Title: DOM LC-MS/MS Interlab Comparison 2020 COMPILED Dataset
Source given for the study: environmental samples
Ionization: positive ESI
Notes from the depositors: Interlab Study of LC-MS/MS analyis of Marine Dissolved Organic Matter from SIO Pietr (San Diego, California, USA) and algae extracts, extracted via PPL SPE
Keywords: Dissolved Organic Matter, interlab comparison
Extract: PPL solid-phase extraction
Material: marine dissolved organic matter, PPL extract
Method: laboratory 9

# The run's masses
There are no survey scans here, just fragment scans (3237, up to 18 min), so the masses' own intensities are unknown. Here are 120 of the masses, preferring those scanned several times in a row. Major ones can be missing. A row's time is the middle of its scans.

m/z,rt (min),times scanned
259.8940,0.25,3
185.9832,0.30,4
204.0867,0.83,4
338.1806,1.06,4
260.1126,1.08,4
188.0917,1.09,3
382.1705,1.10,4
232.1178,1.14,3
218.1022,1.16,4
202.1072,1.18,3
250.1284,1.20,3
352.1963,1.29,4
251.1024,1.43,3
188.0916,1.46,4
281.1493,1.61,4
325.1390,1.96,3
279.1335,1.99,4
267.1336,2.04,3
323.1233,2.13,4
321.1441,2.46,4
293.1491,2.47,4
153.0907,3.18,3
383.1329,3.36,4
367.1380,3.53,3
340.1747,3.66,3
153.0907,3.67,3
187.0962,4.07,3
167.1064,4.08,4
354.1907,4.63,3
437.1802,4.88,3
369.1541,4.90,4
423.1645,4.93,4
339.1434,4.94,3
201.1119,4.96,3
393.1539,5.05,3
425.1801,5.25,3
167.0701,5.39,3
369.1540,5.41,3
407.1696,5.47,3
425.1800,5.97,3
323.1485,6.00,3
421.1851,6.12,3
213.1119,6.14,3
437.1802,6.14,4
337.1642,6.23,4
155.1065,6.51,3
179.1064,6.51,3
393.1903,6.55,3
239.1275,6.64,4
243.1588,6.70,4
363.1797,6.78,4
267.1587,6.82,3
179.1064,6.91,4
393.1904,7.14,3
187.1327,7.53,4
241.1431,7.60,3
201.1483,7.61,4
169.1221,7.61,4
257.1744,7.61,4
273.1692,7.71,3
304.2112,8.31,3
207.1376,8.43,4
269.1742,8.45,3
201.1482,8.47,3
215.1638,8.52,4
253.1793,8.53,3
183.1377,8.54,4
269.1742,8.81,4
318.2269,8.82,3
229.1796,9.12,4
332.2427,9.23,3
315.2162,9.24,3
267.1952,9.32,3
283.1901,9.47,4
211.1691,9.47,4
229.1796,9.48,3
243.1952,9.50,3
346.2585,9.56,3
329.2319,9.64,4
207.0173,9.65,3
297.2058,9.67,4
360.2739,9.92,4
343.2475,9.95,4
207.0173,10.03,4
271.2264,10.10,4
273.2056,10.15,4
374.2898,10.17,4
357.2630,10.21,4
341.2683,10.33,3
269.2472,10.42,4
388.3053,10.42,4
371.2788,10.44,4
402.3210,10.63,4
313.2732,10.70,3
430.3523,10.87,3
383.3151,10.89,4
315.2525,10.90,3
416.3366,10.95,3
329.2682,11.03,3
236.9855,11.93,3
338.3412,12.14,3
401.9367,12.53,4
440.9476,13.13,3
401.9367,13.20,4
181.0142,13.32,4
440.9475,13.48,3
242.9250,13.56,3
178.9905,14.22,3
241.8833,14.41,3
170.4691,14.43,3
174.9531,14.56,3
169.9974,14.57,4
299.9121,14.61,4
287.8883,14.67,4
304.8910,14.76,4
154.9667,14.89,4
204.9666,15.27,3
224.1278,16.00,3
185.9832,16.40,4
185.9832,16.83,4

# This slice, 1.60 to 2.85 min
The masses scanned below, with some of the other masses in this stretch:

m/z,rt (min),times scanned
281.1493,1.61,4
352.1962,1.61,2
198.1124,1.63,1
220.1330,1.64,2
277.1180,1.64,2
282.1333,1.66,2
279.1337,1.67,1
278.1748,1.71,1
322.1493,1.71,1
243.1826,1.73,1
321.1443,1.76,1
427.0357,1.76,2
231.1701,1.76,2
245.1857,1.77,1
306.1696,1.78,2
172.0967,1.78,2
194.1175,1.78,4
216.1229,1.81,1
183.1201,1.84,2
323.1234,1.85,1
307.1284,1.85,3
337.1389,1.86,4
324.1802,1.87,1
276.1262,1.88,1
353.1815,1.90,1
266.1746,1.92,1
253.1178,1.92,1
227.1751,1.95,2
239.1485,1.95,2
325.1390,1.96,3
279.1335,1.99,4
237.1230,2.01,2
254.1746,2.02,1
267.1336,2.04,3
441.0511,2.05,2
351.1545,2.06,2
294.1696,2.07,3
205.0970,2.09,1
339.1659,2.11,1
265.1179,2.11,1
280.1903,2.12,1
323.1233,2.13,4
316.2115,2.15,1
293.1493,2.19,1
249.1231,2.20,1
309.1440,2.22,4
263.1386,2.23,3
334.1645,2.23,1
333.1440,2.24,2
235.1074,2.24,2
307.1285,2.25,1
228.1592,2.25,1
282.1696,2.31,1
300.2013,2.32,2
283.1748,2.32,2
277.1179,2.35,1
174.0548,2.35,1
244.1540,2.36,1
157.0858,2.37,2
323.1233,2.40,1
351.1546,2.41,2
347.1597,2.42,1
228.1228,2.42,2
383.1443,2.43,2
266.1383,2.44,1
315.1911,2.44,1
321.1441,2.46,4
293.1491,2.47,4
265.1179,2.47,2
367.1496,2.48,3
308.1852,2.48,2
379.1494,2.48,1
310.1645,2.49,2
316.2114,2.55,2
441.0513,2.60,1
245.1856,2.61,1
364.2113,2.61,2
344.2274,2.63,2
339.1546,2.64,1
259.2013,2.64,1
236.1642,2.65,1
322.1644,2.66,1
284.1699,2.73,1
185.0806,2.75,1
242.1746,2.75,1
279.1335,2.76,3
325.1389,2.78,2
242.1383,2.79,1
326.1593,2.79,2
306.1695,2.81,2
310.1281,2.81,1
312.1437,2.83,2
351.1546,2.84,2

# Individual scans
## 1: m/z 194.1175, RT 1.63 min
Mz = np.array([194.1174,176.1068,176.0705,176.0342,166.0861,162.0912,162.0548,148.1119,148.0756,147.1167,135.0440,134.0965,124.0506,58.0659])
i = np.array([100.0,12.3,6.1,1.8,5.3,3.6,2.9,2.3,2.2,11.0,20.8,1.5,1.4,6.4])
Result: Composition C11H16NO2+; not identified further.
Peaks:
  58.0659: C3H8N+
  134.0965: C9H12N+
  135.0440: C8H7O2+
  148.0756: C9H10NO+
  148.1119: C10H14N+
  162.0912: C10H12NO+
  166.0861: C9H12NO2+
  176.1068: C11H14NO+
  194.1174: C11H16NO2+ (precursor)

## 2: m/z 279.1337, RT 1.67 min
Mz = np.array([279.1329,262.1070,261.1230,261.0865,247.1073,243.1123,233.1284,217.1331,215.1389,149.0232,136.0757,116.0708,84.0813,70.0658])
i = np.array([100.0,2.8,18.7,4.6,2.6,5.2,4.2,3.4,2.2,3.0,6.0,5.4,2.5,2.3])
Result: Composition C14H19N2O4+; not identified further.
Peaks:
  70.0658: C4H8N+
  84.0813: C5H10N+
  116.0708: C5H10NO2+
  136.0757: C8H10NO+
  149.0232: C8H5O3+
  217.1331: C13H17N2O+
  233.1284: C13H17N2O2+
  243.1123: C14H15N2O2+
  247.1073: C13H15N2O3+
  261.1230: C14H17N2O3+
  262.1070: C14H16NO4+
  279.1329: C14H19N2O4+ (precursor)

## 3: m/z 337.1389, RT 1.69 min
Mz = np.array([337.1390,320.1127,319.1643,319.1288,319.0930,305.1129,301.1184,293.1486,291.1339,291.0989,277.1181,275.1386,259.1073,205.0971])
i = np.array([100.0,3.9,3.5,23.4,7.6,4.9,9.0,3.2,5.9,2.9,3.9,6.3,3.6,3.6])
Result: Composition C16H21N2O6+; not identified further.
Peaks:
  205.0971: C11H13N2O2+
  259.1073: C14H15N2O3+
  275.1386: C15H19N2O3+
  277.1181: C14H17N2O4+
  291.0989: C14H15N2O5+
  291.1339: C15H19N2O4+
  301.1184: C16H17N2O4+
  305.1129: C15H17N2O5+
  319.1288: C16H19N2O5+
  320.1127: C16H18NO6+
  337.1390: C16H21N2O6+ (precursor)

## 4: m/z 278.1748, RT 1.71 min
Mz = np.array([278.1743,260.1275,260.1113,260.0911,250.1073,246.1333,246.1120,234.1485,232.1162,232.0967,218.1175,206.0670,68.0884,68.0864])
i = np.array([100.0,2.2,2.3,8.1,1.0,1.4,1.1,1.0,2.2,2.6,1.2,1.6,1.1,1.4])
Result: Tentative composition C16H24NO3+. The call may need more than this one scan.

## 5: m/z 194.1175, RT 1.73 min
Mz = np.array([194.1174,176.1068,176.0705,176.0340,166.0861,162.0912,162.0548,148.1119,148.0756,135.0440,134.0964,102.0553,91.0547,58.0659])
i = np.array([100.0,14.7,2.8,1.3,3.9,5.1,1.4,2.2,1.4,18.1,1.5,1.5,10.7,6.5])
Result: Composition C11H16NO2+; not identified further.
Peaks:
  58.0659: C3H8N+
  91.0547: C7H7+
  102.0553: C4H8NO2+
  134.0964: C9H12N+
  135.0440: C8H7O2+
  148.0756: C9H10NO+
  148.1119: C10H14N+
  162.0912: C10H12NO+
  166.0861: C9H12NO2+
  176.1068: C11H14NO+
  194.1174: C11H16NO2+ (precursor)

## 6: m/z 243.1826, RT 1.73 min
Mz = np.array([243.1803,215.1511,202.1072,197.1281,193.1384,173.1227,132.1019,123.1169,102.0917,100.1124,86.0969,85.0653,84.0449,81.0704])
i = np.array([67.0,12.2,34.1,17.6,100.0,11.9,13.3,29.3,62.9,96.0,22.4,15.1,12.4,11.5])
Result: Mass differences fit C2H4 to 215.1511. Fragments with one fitting formula: 132.1019 C6H14NO2+, 123.1169 C9H15+, 102.0917 C5H12NO+, 100.1124 C6H14N+, 86.0969 C5H12N+, 84.0449 C4H6NO+, 81.0704 C6H9+.

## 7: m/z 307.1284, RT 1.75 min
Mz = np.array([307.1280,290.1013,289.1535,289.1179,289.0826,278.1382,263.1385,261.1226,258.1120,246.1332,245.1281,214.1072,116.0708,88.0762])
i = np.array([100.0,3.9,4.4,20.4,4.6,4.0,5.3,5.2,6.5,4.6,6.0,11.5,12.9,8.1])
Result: Composition C15H19N2O5+; not identified further.
Peaks:
  88.0762: C4H10NO+
  116.0708: C5H10NO2+
  214.1072: C10H16NO4+
  245.1281: C14H17N2O2+
  289.1179: C15H17N2O4+
  307.1280: C15H19N2O5+ (precursor)

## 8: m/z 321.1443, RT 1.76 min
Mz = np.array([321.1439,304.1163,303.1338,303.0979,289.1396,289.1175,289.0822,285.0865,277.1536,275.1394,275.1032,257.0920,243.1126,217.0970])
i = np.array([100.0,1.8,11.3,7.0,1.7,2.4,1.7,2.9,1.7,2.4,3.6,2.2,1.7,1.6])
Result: Ion C16H21N2O5+, likely [M+H]+ of C16H20N2O5; structure open.
Peaks:
  217.0970: C12H13N2O2+
  243.1126: C14H15N2O2+
  257.0920: C14H13N2O3+
  275.1032: C14H15N2O4+
  275.1394: C15H19N2O3+
  303.1338: C16H19N2O4+
  321.1439: C16H21N2O5+ (precursor)

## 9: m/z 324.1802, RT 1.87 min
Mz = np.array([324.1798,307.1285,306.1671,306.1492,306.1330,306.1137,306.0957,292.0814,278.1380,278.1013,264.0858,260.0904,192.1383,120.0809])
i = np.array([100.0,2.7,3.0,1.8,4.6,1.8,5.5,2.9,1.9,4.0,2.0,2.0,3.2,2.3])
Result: Tentative composition C17H26NO5+. This ion alone may not settle the call.

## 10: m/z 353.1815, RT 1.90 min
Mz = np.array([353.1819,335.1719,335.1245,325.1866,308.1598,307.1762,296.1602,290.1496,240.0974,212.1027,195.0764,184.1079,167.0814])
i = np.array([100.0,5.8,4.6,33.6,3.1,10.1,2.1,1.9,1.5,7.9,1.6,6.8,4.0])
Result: Composition C16H25N4O5+; not identified further.

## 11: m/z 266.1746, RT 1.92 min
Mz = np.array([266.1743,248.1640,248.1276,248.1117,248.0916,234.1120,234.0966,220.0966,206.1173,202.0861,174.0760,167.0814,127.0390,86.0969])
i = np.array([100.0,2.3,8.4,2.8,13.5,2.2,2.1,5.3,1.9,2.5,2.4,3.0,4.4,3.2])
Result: Tentative composition C15H24NO3+. This scan alone may not settle the call.

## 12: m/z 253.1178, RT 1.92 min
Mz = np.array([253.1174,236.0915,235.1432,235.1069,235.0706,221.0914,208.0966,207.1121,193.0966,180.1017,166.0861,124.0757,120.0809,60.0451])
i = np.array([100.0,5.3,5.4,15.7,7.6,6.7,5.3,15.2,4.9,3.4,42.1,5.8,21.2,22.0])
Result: [M+H]+ of C12H16N2O4; a weak lead is Ser-phe, NC(CO)C(=O)NC(Cc1ccccc1)C(=O)O or something close to it. Likely class: Carboxylic acids and derivatives.
Peaks:
  60.0451: C2H6NO+
  120.0809: C8H10N+
  124.0757: C7H10NO+
  166.0861: C9H12NO2+
  180.1017: C10H14NO2+
  193.0966: C10H13N2O2+
  208.0966: C11H14NO3+
  236.0915: C12H14NO4+
  253.1174: C12H17N2O4+ (precursor)

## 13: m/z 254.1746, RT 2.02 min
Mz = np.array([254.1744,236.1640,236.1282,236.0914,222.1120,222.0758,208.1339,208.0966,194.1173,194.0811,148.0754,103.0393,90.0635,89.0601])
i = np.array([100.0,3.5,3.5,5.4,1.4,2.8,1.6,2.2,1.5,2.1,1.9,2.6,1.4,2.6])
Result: Tentative composition C14H24NO3+. This scan alone may not settle the call.

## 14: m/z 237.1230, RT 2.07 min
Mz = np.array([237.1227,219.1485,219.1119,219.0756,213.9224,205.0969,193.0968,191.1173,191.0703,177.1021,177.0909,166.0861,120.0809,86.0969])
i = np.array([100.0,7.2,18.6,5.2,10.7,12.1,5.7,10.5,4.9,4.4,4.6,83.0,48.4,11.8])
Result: [M+H]+ of C12H16N2O3; a weak lead is Ala-phe, CC(N)C(=O)NC(Cc1ccccc1)C(=O)O or something close to it.
Peaks:
  86.0969: C5H12N+
  120.0809: C8H10N+
  166.0861: C9H12NO2+
  177.0909: C11H13O2+
  177.1021: C10H13N2O+
  191.0703: C11H11O3+
  191.1173: C11H15N2O+
  193.0968: C10H13N2O2+
  205.0969: C11H13N2O2+
  237.1227: C12H17N2O3+ (precursor)

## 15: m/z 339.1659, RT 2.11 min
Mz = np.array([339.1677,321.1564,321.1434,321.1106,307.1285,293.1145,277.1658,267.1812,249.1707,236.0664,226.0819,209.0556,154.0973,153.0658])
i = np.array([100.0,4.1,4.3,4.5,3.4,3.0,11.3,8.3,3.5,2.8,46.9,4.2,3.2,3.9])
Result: Tentative composition C15H23N4O5+.
Peaks:
  153.0658: C7H9N2O2+
  154.0973: C7H12N3O+
  209.0556: C9H9N2O4+
  226.0819: C9H12N3O4+
  236.0664: C10H10N3O4+
  249.1707: C13H21N4O+
  267.1812: C13H23N4O2+
  277.1658: C14H21N4O2+
  293.1145: C14H17N2O5+
  321.1564: C15H21N4O4+
  339.1677: C15H23N4O5+ (precursor)

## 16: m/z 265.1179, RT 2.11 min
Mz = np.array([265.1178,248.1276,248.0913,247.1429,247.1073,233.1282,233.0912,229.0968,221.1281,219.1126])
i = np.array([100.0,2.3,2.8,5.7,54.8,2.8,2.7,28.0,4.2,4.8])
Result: Ion C13H17N2O4+, likely [M+H]+ of C13H16N2O4; structure open.
Peaks:
  219.1126: C12H15N2O2+
  221.1281: C12H17N2O2+
  229.0968: C13H13N2O2+
  247.1073: C13H15N2O3+
  248.0913: C13H14NO4+
  265.1178: C13H17N2O4+ (precursor)

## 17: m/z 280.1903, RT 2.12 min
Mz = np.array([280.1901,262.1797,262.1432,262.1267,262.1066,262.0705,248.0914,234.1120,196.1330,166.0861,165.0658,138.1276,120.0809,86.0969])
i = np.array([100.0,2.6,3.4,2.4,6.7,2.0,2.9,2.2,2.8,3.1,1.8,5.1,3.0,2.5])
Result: Ion C16H26NO3+, likely [M+H]+ of C16H25NO3; structure open.

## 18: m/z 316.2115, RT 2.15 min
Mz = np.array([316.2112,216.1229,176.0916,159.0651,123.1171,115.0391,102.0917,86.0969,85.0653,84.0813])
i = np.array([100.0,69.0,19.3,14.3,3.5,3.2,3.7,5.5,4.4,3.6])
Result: [M+H]+ of C16H29NO5; best candidate, uncertain: COC(=O)CCC(=O)OCCN1C(C)(C)CC(O)CC1(C)C.
Candidates for C16H29NO5 [M+H]+, with the chance of each:
  COC(=O)CCC(=O)OCCN1C(C)(C)CC(O)CC1(C)C: 64%
  C=C(CC(=O)OC)OOCCN1C(C)(C)CC(O)CC1(C)C: 6%
  COC(=O)CCC(=O)OCCN1C(C)(C)CCC(O)C1(C)C: 3%
  none of these: 27%
Peaks:
  84.0813: C5H10N+
  85.0653: C5H9O+
  86.0969: C5H12N+
  102.0917: C5H12NO+
  115.0391: C5H7O3+
  123.1171: C9H15+
  159.0651: C7H11O4+
  176.0916: C7H14NO4+
  216.1229: C10H18NO4+
  316.2112: C16H30NO5+ (precursor)

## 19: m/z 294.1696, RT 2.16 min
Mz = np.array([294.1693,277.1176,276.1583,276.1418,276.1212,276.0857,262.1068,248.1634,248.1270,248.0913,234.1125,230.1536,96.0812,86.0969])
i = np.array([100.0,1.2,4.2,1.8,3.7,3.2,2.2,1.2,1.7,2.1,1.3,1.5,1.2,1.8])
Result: Tentative composition C16H24NO4+.

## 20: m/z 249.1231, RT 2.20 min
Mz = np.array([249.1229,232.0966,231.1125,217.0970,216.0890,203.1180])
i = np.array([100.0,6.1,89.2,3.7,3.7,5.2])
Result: Ion C13H17N2O3+, likely [M+H]+ of C13H16N2O3; structure open.
Peaks:
  203.1180: C12H15N2O+
  217.0970: C12H13N2O2+
  231.1125: C13H15N2O2+
  232.0966: C13H14NO3+
  249.1229: C13H17N2O3+ (precursor)

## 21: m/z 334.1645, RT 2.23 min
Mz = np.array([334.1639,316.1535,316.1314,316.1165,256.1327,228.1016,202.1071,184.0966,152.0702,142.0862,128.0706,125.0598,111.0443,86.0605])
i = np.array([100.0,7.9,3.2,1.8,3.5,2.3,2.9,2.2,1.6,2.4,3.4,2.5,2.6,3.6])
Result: Composition C18H24NO5+; not identified further.
Peaks:
  86.0605: C4H8NO+
  111.0443: C6H7O2+
  125.0598: C7H9O2+
  128.0706: C6H10NO2+
  142.0862: C7H12NO2+
  152.0702: C8H10NO2+
  184.0966: C9H14NO3+
  202.1071: C9H16NO4+
  228.1016: C14H14NO2+
  256.1327: C16H18NO2+
  316.1314: C18H20O5+•
  334.1639: C18H24NO5+ (precursor)

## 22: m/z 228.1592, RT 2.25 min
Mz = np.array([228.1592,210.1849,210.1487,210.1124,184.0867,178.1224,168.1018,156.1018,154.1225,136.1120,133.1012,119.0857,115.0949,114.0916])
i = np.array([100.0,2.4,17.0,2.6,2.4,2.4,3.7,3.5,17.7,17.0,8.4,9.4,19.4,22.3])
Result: Ion C12H22NO3+, likely [M+H]+ of C12H21NO3; structure open.
Peaks:
  114.0916: C6H12NO+
  119.0857: C9H11+
  133.1012: C10H13+
  136.1120: C9H14N+
  154.1225: C9H16NO+
  156.1018: C8H14NO2+
  168.1018: C9H14NO2+
  178.1224: C11H16NO+
  210.1487: C12H20NO2+
  228.1592: C12H22NO3+ (precursor)

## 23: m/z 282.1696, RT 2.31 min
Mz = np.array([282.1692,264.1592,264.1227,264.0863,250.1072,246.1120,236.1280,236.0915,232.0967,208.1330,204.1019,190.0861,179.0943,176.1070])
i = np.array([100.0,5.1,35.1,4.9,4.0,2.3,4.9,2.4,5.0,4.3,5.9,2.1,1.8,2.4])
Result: Ion C15H24NO4+, likely [M+H]+ of C15H23NO4; structure open.

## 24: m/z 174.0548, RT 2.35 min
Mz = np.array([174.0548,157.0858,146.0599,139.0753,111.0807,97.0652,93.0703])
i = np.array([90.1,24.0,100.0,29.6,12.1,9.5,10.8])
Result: [M+H]+ of C10H7NO2; a weak lead is 2-quinolinecarboxylic acid, O=C(O)c1ccc2ccccc2n1 or something close to it.
Candidates for C10H7NO2 [M+H]+, with the chance of each:
  2-quinolinecarboxylic acid, O=C(O)c1ccc2ccccc2n1: 31%
  none of these: 69%
Peaks:
  146.0599: C9H8NO+
  174.0548: C10H8NO2+ (precursor)

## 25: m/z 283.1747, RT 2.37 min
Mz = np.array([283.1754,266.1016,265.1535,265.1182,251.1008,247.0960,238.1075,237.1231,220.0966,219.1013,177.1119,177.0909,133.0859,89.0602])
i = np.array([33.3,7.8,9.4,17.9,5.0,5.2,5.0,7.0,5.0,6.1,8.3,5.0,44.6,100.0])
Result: Likely Hexaethylene glycol, OCCOCCOCCOCCOCCOCCO (C12H26O7, [M+H]+). Likely class: Organooxygen compounds. This scan alone may not settle the call.
Candidates for C12H26O7 [M+H]+, with the chance of each:
  Hexaethylene glycol, OCCOCCOCCOCCOCCOCCO: 82%
  none of these: 18%
Peaks:
  89.0602: C4H9O2+
  133.0859: C6H13O3+
  177.1119: C8H17O4+
  283.1754: C12H27O7+ (precursor)

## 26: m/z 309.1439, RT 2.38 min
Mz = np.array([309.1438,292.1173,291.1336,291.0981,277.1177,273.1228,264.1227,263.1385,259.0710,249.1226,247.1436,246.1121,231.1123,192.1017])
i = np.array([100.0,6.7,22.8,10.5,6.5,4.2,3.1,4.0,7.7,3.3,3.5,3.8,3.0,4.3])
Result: Composition C15H21N2O5+; not identified further.

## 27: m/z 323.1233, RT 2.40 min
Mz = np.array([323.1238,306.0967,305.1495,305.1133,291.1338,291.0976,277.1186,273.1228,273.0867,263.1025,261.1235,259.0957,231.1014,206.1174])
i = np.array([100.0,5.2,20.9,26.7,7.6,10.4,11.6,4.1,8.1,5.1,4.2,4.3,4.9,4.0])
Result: Tentative composition C15H19N2O6+.
Peaks:
  206.1174: C12H16NO2+
  231.1014: C14H15O3+
  261.1235: C14H17N2O3+
  263.1025: C13H15N2O4+
  273.0867: C14H13N2O4+
  277.1186: C14H17N2O4+
  291.0976: C14H15N2O5+
  305.1133: C15H17N2O5+
  323.1238: C15H19N2O6+ (precursor)

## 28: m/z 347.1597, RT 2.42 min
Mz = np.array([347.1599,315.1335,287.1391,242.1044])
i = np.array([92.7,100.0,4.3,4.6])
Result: Composition C18H23N2O5+; not identified further.

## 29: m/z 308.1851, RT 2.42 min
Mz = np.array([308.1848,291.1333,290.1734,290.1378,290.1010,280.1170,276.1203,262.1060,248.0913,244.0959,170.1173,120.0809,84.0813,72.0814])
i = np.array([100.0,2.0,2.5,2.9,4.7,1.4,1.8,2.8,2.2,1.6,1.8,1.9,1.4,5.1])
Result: Tentative composition C17H26NO4+. This scan alone may not settle the call.

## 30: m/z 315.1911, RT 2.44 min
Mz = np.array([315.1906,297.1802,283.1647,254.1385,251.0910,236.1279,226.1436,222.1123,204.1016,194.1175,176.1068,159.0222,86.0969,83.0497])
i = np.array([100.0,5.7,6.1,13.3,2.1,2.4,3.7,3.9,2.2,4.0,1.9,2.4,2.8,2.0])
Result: Mass differences fit CH4O to 283.1647. Fragments with one fitting formula: 86.0969 C5H12N+, 83.0497 C5H7O+.

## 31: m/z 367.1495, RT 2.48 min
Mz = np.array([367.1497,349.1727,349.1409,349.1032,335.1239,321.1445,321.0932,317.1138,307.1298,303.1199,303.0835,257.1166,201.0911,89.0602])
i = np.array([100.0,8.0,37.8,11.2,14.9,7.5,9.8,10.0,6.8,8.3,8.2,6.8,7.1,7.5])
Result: Ion C17H23N2O7+, likely [M+H]+ of C17H22N2O7; structure open. This scan alone may not settle the call.
Peaks:
  89.0602: C4H9O2+
  201.0911: C13H13O2+
  303.1199: C12H19N2O7+
  307.1298: C15H19N2O5+
  317.1138: C16H17N2O5+
  321.1445: C16H21N2O5+
  335.1239: C16H19N2O6+
  349.1409: C17H21N2O6+
  367.1497: C17H23N2O7+ (precursor)

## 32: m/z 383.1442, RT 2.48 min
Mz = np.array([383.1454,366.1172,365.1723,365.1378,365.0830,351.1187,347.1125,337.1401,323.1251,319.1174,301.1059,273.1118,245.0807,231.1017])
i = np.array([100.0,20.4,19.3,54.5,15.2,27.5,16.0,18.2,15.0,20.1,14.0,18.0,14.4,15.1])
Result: Ion C17H23N2O8+, likely [M+H]+ of C17H22N2O8; structure open. This scan alone may not settle the call.
Peaks:
  231.1017: C14H15O3+
  245.0807: C14H13O4+
  273.1118: C16H17O4+
  323.1251: C15H19N2O6+
  337.1401: C16H21N2O6+
  351.1187: C16H19N2O7+
  383.1454: C17H23N2O8+ (precursor)

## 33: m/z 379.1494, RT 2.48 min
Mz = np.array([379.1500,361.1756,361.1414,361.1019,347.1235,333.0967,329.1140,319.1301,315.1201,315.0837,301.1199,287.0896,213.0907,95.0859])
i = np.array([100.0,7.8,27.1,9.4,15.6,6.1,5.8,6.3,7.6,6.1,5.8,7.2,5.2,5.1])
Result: Tentative composition C18H23N2O7+. The call may need more than this one scan.
Peaks:
  95.0859: C7H11+
  213.0907: C14H13O2+
  315.1201: C13H19N2O7+
  319.1301: C16H19N2O5+
  329.1140: C17H17N2O5+
  333.0967: C17H17O7+
  347.1235: C17H19N2O6+
  379.1500: C18H23N2O7+ (precursor)

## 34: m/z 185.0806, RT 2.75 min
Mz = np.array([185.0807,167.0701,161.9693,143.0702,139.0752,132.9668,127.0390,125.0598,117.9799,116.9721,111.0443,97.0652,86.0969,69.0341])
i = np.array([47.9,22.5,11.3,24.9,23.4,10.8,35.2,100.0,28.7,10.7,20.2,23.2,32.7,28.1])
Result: Mass differences fit H2O to 167.0701, C2H2O to 143.0702, CH2O2 to 139.0752, C2H4O2 to 125.0598. Fragments with one fitting formula: 143.0702 C7H11O3+, 127.0390 C6H7O3+, 125.0598 C7H9O2+, 111.0443 C6H7O2+, 97.0652 C6H9O+.

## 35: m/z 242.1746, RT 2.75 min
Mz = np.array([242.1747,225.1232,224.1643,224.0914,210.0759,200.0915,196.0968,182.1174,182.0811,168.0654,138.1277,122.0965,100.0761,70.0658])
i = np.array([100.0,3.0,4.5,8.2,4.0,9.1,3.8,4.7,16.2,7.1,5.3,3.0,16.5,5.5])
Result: Tentative composition C13H24NO3+.

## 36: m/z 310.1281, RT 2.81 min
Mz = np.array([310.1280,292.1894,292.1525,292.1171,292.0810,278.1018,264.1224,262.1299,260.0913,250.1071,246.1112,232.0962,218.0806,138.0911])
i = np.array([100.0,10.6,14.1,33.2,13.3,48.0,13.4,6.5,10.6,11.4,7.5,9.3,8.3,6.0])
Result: Ion C15H20NO6+, likely [M+H]+ of C15H19NO6; structure open.

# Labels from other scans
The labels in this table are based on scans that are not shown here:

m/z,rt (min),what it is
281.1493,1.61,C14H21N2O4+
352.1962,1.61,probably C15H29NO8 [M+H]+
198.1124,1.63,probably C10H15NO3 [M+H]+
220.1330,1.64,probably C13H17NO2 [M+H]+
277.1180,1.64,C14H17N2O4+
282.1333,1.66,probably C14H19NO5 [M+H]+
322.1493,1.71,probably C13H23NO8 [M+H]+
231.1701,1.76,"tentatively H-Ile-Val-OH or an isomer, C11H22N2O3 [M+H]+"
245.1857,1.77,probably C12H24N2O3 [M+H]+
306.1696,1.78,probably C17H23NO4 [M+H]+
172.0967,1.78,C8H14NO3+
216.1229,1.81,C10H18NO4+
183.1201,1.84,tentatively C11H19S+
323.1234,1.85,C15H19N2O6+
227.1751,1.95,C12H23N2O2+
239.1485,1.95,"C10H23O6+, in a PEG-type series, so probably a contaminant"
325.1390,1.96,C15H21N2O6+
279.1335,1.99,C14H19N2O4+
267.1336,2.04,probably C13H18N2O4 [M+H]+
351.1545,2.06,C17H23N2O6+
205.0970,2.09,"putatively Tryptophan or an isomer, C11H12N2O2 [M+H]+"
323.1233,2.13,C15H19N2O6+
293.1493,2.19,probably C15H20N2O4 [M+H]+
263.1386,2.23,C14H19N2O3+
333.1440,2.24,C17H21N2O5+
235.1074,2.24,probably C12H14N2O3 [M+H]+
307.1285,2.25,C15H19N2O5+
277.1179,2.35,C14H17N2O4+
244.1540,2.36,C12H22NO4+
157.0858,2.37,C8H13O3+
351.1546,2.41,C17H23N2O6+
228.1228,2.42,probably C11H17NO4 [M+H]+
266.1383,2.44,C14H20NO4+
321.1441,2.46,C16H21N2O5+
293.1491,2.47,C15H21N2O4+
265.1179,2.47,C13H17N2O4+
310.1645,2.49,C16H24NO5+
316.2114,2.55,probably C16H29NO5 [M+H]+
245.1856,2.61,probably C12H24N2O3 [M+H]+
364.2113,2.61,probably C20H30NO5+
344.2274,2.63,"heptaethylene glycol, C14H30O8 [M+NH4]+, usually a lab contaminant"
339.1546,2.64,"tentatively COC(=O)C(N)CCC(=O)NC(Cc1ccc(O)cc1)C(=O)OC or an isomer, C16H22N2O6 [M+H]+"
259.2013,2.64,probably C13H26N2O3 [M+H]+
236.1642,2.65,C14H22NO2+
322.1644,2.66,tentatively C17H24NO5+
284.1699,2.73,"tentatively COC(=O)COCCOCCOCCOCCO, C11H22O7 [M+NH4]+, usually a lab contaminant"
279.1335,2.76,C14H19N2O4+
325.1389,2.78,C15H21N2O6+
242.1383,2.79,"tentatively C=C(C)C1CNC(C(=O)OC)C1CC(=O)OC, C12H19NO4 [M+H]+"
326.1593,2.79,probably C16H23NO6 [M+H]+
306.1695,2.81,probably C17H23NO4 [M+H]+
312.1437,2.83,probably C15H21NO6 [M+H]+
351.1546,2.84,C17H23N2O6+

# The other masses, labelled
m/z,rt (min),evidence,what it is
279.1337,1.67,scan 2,C14H19N2O4+
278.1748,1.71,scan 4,tentatively C16H24NO3+
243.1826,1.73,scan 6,unknown
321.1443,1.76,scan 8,probably C16H20N2O5 [M+H]+
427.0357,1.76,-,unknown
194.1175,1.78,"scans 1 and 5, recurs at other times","C11H16NO2+ (perhaps background, or a peak's tail)"
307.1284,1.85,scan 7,C15H19N2O5+
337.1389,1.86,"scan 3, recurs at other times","C16H21N2O6+ (perhaps background, or a peak's tail)"
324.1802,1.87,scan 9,tentatively C17H26NO5+
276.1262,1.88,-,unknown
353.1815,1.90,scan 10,probably C16H25N4O5+
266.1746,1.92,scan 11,tentatively C15H24NO3+
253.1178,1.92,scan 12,"tentatively Ser-phe or an isomer, C12H16N2O4 [M+H]+"
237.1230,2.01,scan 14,"tentatively Ala-phe or an isomer, C12H16N2O3 [M+H]+"
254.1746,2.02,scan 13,tentatively C14H24NO3+
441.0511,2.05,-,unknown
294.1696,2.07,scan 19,tentatively C16H24NO4+
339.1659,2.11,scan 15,tentatively C15H23N4O5+
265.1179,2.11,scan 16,probably C13H16N2O4 [M+H]+
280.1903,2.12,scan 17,probably C16H25NO3 [M+H]+
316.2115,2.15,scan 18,"tentatively COC(=O)CCC(=O)OCCN1C(C)(C)CC(O)CC1(C)C, C16H29NO5 [M+H]+, usually a lab contaminant"
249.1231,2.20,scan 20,probably C13H16N2O3 [M+H]+
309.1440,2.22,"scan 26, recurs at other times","probably C15H21N2O5+ (perhaps background, or a peak's tail)"
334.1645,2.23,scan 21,C18H24NO5+
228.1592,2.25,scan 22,probably C12H21NO3 [M+H]+
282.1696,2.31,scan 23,probably C15H23NO4 [M+H]+
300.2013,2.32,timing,"probably [M+NH4]+ of the molecule that gives 283.1748 (likely Hexaethylene glycol), usually a lab contaminant"
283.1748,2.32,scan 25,"likely Hexaethylene glycol, C12H26O7 [M+H]+, usually a lab contaminant"
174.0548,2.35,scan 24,"tentatively 2-quinolinecarboxylic acid or an isomer, C10H7NO2 [M+H]+"
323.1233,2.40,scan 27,tentatively C15H19N2O6+
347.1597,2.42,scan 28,probably C18H23N2O5+
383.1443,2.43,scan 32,probably C17H22N2O8 [M+H]+
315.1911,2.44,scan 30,unknown
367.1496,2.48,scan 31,probably C17H22N2O7 [M+H]+
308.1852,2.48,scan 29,tentatively C17H26NO4+
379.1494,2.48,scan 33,tentatively C18H23N2O7+
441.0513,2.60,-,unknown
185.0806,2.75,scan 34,unknown
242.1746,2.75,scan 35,tentatively C13H24NO3+
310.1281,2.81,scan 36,probably C15H19NO6 [M+H]+

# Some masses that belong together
- At 2.32 min, 2 masses probably come from one molecule, likely Hexaethylene glycol (C12H26O7), usually a lab contaminant: 283.1748 [M+H]+ and 300.2013 [M+NH4]+.